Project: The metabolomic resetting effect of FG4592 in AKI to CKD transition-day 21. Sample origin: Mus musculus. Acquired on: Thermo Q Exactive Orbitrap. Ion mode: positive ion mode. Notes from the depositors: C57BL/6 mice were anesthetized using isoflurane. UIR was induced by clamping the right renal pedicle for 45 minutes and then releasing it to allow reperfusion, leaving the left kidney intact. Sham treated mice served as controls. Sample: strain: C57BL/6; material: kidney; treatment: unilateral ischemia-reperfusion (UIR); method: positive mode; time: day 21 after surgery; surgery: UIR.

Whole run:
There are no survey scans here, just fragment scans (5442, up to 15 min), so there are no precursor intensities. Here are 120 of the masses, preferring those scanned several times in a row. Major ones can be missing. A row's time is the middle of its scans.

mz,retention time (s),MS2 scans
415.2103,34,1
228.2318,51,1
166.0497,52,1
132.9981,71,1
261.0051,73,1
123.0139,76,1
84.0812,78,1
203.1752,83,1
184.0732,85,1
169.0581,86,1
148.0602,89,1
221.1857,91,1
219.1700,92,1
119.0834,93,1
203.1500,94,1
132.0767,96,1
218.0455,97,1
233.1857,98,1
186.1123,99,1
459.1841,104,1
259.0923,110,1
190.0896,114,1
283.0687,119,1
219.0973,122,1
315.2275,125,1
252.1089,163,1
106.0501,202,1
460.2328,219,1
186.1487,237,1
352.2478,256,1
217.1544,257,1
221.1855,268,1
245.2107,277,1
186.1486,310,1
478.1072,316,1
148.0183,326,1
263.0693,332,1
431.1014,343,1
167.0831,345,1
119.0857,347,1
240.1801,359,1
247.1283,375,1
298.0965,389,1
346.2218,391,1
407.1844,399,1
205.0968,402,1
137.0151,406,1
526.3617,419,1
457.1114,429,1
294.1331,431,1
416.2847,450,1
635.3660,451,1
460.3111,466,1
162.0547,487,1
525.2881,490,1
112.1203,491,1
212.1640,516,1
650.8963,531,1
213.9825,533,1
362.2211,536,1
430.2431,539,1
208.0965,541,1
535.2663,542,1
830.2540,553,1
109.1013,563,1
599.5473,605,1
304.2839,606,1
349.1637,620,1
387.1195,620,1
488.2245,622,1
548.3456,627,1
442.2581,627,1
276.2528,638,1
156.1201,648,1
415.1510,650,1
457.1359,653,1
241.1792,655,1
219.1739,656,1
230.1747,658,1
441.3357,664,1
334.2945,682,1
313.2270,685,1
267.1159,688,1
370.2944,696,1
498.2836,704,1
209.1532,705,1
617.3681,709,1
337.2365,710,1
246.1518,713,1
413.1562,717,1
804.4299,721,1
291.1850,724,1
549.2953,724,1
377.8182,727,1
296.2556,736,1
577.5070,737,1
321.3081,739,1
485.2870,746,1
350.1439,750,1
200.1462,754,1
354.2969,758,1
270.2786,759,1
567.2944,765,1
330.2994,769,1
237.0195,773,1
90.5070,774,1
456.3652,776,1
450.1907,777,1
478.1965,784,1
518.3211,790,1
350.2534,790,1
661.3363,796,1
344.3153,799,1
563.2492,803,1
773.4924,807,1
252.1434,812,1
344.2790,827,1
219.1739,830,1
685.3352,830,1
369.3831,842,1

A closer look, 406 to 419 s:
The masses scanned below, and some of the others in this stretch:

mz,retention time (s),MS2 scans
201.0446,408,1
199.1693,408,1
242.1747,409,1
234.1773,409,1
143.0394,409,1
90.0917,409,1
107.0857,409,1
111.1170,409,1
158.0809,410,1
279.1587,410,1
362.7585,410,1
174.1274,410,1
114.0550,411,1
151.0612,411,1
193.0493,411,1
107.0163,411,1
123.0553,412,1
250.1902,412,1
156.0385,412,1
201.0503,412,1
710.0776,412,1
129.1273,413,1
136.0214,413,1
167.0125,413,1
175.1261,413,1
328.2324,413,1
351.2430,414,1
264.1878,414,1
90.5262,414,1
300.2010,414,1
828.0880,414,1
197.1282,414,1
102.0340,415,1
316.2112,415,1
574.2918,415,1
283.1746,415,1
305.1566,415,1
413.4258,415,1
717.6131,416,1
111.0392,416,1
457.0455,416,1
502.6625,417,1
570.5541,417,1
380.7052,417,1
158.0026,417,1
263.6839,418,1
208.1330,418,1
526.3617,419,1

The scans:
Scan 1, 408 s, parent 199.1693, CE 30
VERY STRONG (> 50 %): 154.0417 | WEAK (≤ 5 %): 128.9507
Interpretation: Tentative composition C12H23O2+. Some main peaks are unassigned, so the spectrum may be mixed. The spectrum may be mixed.

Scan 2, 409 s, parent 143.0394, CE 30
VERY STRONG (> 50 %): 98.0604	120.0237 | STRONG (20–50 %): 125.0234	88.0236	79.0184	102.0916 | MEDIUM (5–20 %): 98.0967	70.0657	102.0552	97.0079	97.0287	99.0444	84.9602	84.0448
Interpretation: Fragments with one fitting formula: 98.0604 C5H8NO+, 84.0448 C4H6NO+, 70.0657 C4H8N+. The spectrum may be mixed.

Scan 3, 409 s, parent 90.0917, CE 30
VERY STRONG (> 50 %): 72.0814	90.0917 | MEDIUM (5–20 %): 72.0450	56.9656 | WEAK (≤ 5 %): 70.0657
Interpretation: Likely Dimethylethanolamine, CN(C)CCO (C4H11NO, [M+H]+). Confidence 0.76. The spectrum may be mixed.
Peak assignments:
  72.0814: C4H10N+ (H2O lost)
  90.0917: C4H12NO+ precursor
Chance of each structure for C4H11NO [M+H]+:
  Dimethylethanolamine, CN(C)CCO: 76%
  other: 24%

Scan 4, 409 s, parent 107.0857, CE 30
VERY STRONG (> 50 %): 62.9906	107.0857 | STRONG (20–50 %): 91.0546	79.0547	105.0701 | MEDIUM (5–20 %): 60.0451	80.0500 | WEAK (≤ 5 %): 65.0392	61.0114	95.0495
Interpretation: Ion formula C8H11+; adduct and structure open. The spectrum may be mixed.

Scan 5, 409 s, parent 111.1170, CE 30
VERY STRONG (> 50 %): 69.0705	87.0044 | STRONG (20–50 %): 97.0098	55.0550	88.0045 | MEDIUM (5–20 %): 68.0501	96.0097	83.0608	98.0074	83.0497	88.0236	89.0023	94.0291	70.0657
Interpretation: Tentative composition C8H15+. The spectrum may be mixed.

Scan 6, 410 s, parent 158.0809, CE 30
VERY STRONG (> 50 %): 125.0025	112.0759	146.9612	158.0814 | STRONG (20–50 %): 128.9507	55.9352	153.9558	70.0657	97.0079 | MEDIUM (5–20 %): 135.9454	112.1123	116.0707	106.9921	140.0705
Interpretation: Ion formula C7H12NO3+; adduct and structure open. The spectrum may be mixed.

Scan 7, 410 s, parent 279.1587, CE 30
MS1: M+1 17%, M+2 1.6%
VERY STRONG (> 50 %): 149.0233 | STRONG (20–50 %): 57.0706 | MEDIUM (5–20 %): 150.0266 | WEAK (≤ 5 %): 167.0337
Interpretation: Tentatively Dibutyl phthalate, CCCCOC(=O)c1ccccc1C(=O)OCCCC or a related isomer (C16H22O4, [M+H]+). Confidence 0.55. Likely class: Benzene and substituted derivatives.
Peak assignments:
  57.0706: C4H9+
  149.0233: C8H5O3+

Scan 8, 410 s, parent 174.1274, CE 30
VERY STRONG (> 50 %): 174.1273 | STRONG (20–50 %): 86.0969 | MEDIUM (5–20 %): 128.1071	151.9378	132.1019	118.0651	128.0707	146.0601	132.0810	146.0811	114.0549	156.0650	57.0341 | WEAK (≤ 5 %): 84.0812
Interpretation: Tentative composition C12H16N+. The spectrum may be mixed.

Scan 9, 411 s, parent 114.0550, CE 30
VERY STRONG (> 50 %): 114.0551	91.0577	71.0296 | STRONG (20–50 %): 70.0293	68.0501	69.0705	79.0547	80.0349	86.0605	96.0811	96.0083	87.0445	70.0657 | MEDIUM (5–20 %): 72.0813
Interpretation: Ion C5H8NO2+, likely [M+H]+ of C5H7NO2; structure open. The spectrum may be mixed.

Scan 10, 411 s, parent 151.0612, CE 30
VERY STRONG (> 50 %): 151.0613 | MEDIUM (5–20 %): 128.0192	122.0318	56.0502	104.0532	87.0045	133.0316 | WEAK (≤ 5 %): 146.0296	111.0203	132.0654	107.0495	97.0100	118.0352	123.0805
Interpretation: Tentative composition C6H7N4O+. The call may need more than this one scan. The spectrum may be mixed.

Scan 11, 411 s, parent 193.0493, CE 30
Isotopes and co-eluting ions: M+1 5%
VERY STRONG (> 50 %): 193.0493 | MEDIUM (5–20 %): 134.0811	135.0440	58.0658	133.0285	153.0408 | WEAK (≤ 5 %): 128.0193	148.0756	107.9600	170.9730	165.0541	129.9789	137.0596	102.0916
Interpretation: Losses from the precursor: CO to 165.0541, C2H4O2 to 133.0285.

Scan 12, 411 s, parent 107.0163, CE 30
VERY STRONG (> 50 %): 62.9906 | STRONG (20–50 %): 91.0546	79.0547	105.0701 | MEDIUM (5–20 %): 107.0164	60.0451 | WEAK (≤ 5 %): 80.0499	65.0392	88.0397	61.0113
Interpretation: Unassigned. The spectrum may be mixed.

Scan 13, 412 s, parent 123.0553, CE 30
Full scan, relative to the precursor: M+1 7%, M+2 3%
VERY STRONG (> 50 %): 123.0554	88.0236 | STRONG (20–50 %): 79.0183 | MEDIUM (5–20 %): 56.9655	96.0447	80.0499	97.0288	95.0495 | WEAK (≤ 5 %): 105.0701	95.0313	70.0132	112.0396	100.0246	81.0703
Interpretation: Ion C6H7N2O+, likely [M+H]+ of C6H6N2O; structure open.

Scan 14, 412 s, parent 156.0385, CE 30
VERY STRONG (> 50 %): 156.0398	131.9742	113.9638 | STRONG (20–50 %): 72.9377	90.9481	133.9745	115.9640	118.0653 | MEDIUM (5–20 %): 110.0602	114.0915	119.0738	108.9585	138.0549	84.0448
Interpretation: Unknown. The spectrum may be mixed.

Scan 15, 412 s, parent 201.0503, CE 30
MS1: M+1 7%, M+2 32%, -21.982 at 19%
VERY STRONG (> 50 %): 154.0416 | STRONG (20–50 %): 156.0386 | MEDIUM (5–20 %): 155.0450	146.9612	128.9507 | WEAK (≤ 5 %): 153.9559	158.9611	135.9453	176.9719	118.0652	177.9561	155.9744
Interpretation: Likely Fenclonine, NC(Cc1ccc(Cl)cc1)C(=O)O (C9H10ClNO2, [M+H]+). Confidence 0.81. Likely class: Carboxylic acids and derivatives. What was isolated is the M+1 isotope of that ion.

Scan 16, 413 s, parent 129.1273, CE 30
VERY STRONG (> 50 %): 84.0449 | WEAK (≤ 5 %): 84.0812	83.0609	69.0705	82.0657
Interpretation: Tentative composition C8H17O+. This ion alone may not settle the call. Some main peaks are unassigned, so the spectrum may be mixed. The spectrum may be mixed.

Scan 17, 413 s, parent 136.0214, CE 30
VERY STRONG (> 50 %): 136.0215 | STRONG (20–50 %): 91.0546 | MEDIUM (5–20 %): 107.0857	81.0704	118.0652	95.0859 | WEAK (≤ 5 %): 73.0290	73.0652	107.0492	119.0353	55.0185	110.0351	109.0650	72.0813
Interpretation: Tentative composition C7H6NS+. The call may need more than this one scan. The spectrum may be mixed.

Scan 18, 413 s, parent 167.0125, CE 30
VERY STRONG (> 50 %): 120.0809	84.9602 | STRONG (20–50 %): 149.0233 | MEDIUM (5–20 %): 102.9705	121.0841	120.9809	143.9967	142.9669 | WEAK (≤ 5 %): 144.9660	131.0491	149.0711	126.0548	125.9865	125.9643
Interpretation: Unassigned. The spectrum may be mixed.

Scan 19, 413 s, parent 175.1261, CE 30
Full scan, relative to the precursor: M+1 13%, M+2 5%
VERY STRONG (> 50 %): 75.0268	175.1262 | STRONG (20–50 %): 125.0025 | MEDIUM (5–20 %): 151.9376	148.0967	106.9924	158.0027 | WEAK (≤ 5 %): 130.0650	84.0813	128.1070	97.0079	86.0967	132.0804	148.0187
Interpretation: Ion C8H19N2S+, likely [M+H]+ of C8H18N2S; structure open. Confidence 0.70.
Peak assignments:
  75.0268: C3H7S+
  175.1262: C8H19N2S+ precursor
Chance of each structure for C8H18N2S [M+H]+:
  N-(2-methylsulfanylethyl)piperidin-4-amine, CSCCNC1CCNCC1: 39%
  other: 61%

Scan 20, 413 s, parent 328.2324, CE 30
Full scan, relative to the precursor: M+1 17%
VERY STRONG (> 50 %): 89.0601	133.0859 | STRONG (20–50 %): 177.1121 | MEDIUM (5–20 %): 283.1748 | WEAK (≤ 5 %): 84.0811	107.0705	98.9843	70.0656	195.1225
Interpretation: Tentative composition C14H34NO7+. Confidence 0.67.
Peak assignments:
  89.0601: C4H9O2+
  133.0859: C6H13O3+
  177.1121: C8H17O4+
  283.1748: C12H27O7+ (C2H7N lost)
Chance of each structure for C14H30O7 [M+NH4]+:
  CCOCCOCCOCCOCCOCCOCCO: 51%
  other: 49%

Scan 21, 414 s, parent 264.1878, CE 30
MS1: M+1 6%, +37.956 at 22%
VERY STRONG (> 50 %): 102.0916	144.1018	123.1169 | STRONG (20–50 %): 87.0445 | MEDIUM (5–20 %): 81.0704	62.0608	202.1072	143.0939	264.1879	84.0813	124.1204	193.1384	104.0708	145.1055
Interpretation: Unknown.

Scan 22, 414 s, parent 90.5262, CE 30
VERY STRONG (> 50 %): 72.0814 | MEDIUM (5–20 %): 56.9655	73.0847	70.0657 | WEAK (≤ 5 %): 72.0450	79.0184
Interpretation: Unknown. The spectrum may be mixed.

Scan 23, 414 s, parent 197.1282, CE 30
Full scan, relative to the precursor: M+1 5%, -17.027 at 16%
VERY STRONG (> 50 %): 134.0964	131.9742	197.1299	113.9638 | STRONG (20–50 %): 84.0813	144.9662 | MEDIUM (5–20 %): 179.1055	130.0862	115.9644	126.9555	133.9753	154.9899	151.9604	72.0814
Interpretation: Ion C10H17N2O2+, likely [M+NH4]+ of C10H13NO2; structure open.

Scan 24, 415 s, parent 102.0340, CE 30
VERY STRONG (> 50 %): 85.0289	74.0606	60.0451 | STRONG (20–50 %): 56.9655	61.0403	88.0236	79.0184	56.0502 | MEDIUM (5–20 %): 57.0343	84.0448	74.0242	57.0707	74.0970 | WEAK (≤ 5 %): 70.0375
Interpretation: Unknown. The spectrum may be mixed.

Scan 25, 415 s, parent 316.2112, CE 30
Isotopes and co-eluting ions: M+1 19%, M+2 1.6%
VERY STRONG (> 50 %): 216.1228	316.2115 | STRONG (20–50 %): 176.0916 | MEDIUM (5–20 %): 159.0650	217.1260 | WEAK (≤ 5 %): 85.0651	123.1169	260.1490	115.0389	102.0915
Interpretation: Tentatively COC(=O)CCC(=O)OCCN1C(C)(C)CC(O)CC1(C)C (C16H29NO5, [M+H]+). Confidence 0.65.
Peak assignments:
  159.0650: C7H11O4+
  176.0916: C7H14NO4+
  216.1228: C10H18NO4+
  316.2115: C16H30NO5+ precursor
Chance of each structure for C16H29NO5 [M+H]+:
  COC(=O)CCC(=O)OCCN1C(C)(C)CC(O)CC1(C)C: 65%
  C=C(CC(=O)OC)OOCCN1C(C)(C)CC(O)CC1(C)C: 6%
  COC(=O)CCC(=O)OCCN1C(C)(C)CCC(O)C1(C)C: 3%
  other: 26%

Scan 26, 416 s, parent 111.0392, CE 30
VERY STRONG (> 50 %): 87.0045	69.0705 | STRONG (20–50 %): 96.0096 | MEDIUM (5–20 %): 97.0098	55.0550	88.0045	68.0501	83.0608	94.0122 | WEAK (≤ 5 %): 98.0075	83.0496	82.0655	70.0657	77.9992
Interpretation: Unknown. The spectrum may be mixed.

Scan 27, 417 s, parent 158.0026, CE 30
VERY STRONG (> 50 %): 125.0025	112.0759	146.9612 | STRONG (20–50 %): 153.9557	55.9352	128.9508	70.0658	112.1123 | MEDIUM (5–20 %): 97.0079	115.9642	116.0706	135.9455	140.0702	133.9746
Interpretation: Likely iron adduct ion: FeC5H10O2+. Confidence 0.97. The spectrum may be mixed.

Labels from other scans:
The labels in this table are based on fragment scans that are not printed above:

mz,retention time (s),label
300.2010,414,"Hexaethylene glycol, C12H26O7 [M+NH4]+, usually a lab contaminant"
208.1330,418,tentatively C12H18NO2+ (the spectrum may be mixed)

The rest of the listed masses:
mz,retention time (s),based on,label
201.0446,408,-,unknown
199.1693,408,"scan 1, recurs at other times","tentatively C12H23O2+ (the spectrum may be mixed) (perhaps background, or a peak's tail)"
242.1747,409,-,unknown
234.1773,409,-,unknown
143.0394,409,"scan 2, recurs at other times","unknown (perhaps background, or a peak's tail)"
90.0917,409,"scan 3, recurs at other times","likely Dimethylethanolamine, C4H11NO [M+H]+ (the spectrum may be mixed) (perhaps background, or a peak's tail)"
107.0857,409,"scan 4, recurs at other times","probably C8H11+ (the spectrum may be mixed) (perhaps background, or a peak's tail)"
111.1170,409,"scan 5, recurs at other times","tentatively C8H15+ (the spectrum may be mixed) (perhaps background, or a peak's tail)"
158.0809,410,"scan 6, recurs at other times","probably C7H12NO3+ (the spectrum may be mixed) (perhaps background, or a peak's tail)"
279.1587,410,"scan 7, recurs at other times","tentatively Dibutyl phthalate or an isomer, C16H22O4 [M+H]+, usually a lab contaminant (perhaps background, or a peak's tail)"
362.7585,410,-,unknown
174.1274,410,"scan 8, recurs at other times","tentatively C12H16N+ (the spectrum may be mixed) (perhaps background, or a peak's tail)"
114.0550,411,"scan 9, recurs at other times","probably C5H7NO2 [M+H]+ (the spectrum may be mixed) (perhaps background, or a peak's tail)"
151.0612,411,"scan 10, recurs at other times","tentatively C6H7N4O+ (the spectrum may be mixed) (perhaps background, or a peak's tail)"
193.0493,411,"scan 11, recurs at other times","unknown (perhaps background, or a peak's tail)"
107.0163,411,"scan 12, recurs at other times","unknown (perhaps background, or a peak's tail)"
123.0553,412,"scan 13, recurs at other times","probably C6H6N2O [M+H]+ (perhaps background, or a peak's tail)"
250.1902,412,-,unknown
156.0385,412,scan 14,unknown
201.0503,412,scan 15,perhaps an isotope peak of C9H11ClNO2+
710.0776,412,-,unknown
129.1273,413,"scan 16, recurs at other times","tentatively C8H17O+ (the spectrum may be mixed) (perhaps background, or a peak's tail)"
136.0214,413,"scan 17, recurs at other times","tentatively C7H6NS+ (the spectrum may be mixed) (perhaps background, or a peak's tail)"
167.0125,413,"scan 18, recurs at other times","unknown (perhaps background, or a peak's tail)"
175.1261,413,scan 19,probably C8H18N2S [M+H]+
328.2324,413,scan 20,tentatively C14H34NO7+
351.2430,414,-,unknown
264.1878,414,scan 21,unknown
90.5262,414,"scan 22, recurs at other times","unknown (perhaps background, or a peak's tail)"
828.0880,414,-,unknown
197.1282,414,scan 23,probably C10H13NO2 [M+NH4]+
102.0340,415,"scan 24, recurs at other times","unknown (perhaps background, or a peak's tail)"
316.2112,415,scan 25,"tentatively COC(=O)CCC(=O)OCCN1C(C)(C)CC(O)CC1(C)C, C16H29NO5 [M+H]+, usually a lab contaminant"
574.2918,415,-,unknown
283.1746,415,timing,"probably [M+H]+ of the molecule that gives 300.2010 (Hexaethylene glycol), usually a lab contaminant"
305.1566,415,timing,"probably [M+Na]+ of the molecule that gives 300.2010 (Hexaethylene glycol), usually a lab contaminant"
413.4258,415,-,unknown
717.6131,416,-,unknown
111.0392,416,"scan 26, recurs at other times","unknown (perhaps background, or a peak's tail)"
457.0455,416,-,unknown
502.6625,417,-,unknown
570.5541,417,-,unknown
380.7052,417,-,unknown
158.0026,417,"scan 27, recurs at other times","probably an iron adduct ion (perhaps background, or a peak's tail)"
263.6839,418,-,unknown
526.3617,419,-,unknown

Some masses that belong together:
- At 414 s, 3 masses probably come from one molecule, Hexaethylene glycol (C12H26O7), usually a lab contaminant: 300.2010 [M+NH4]+, 283.1746 [M+H]+ and 305.1566 [M+Na]+.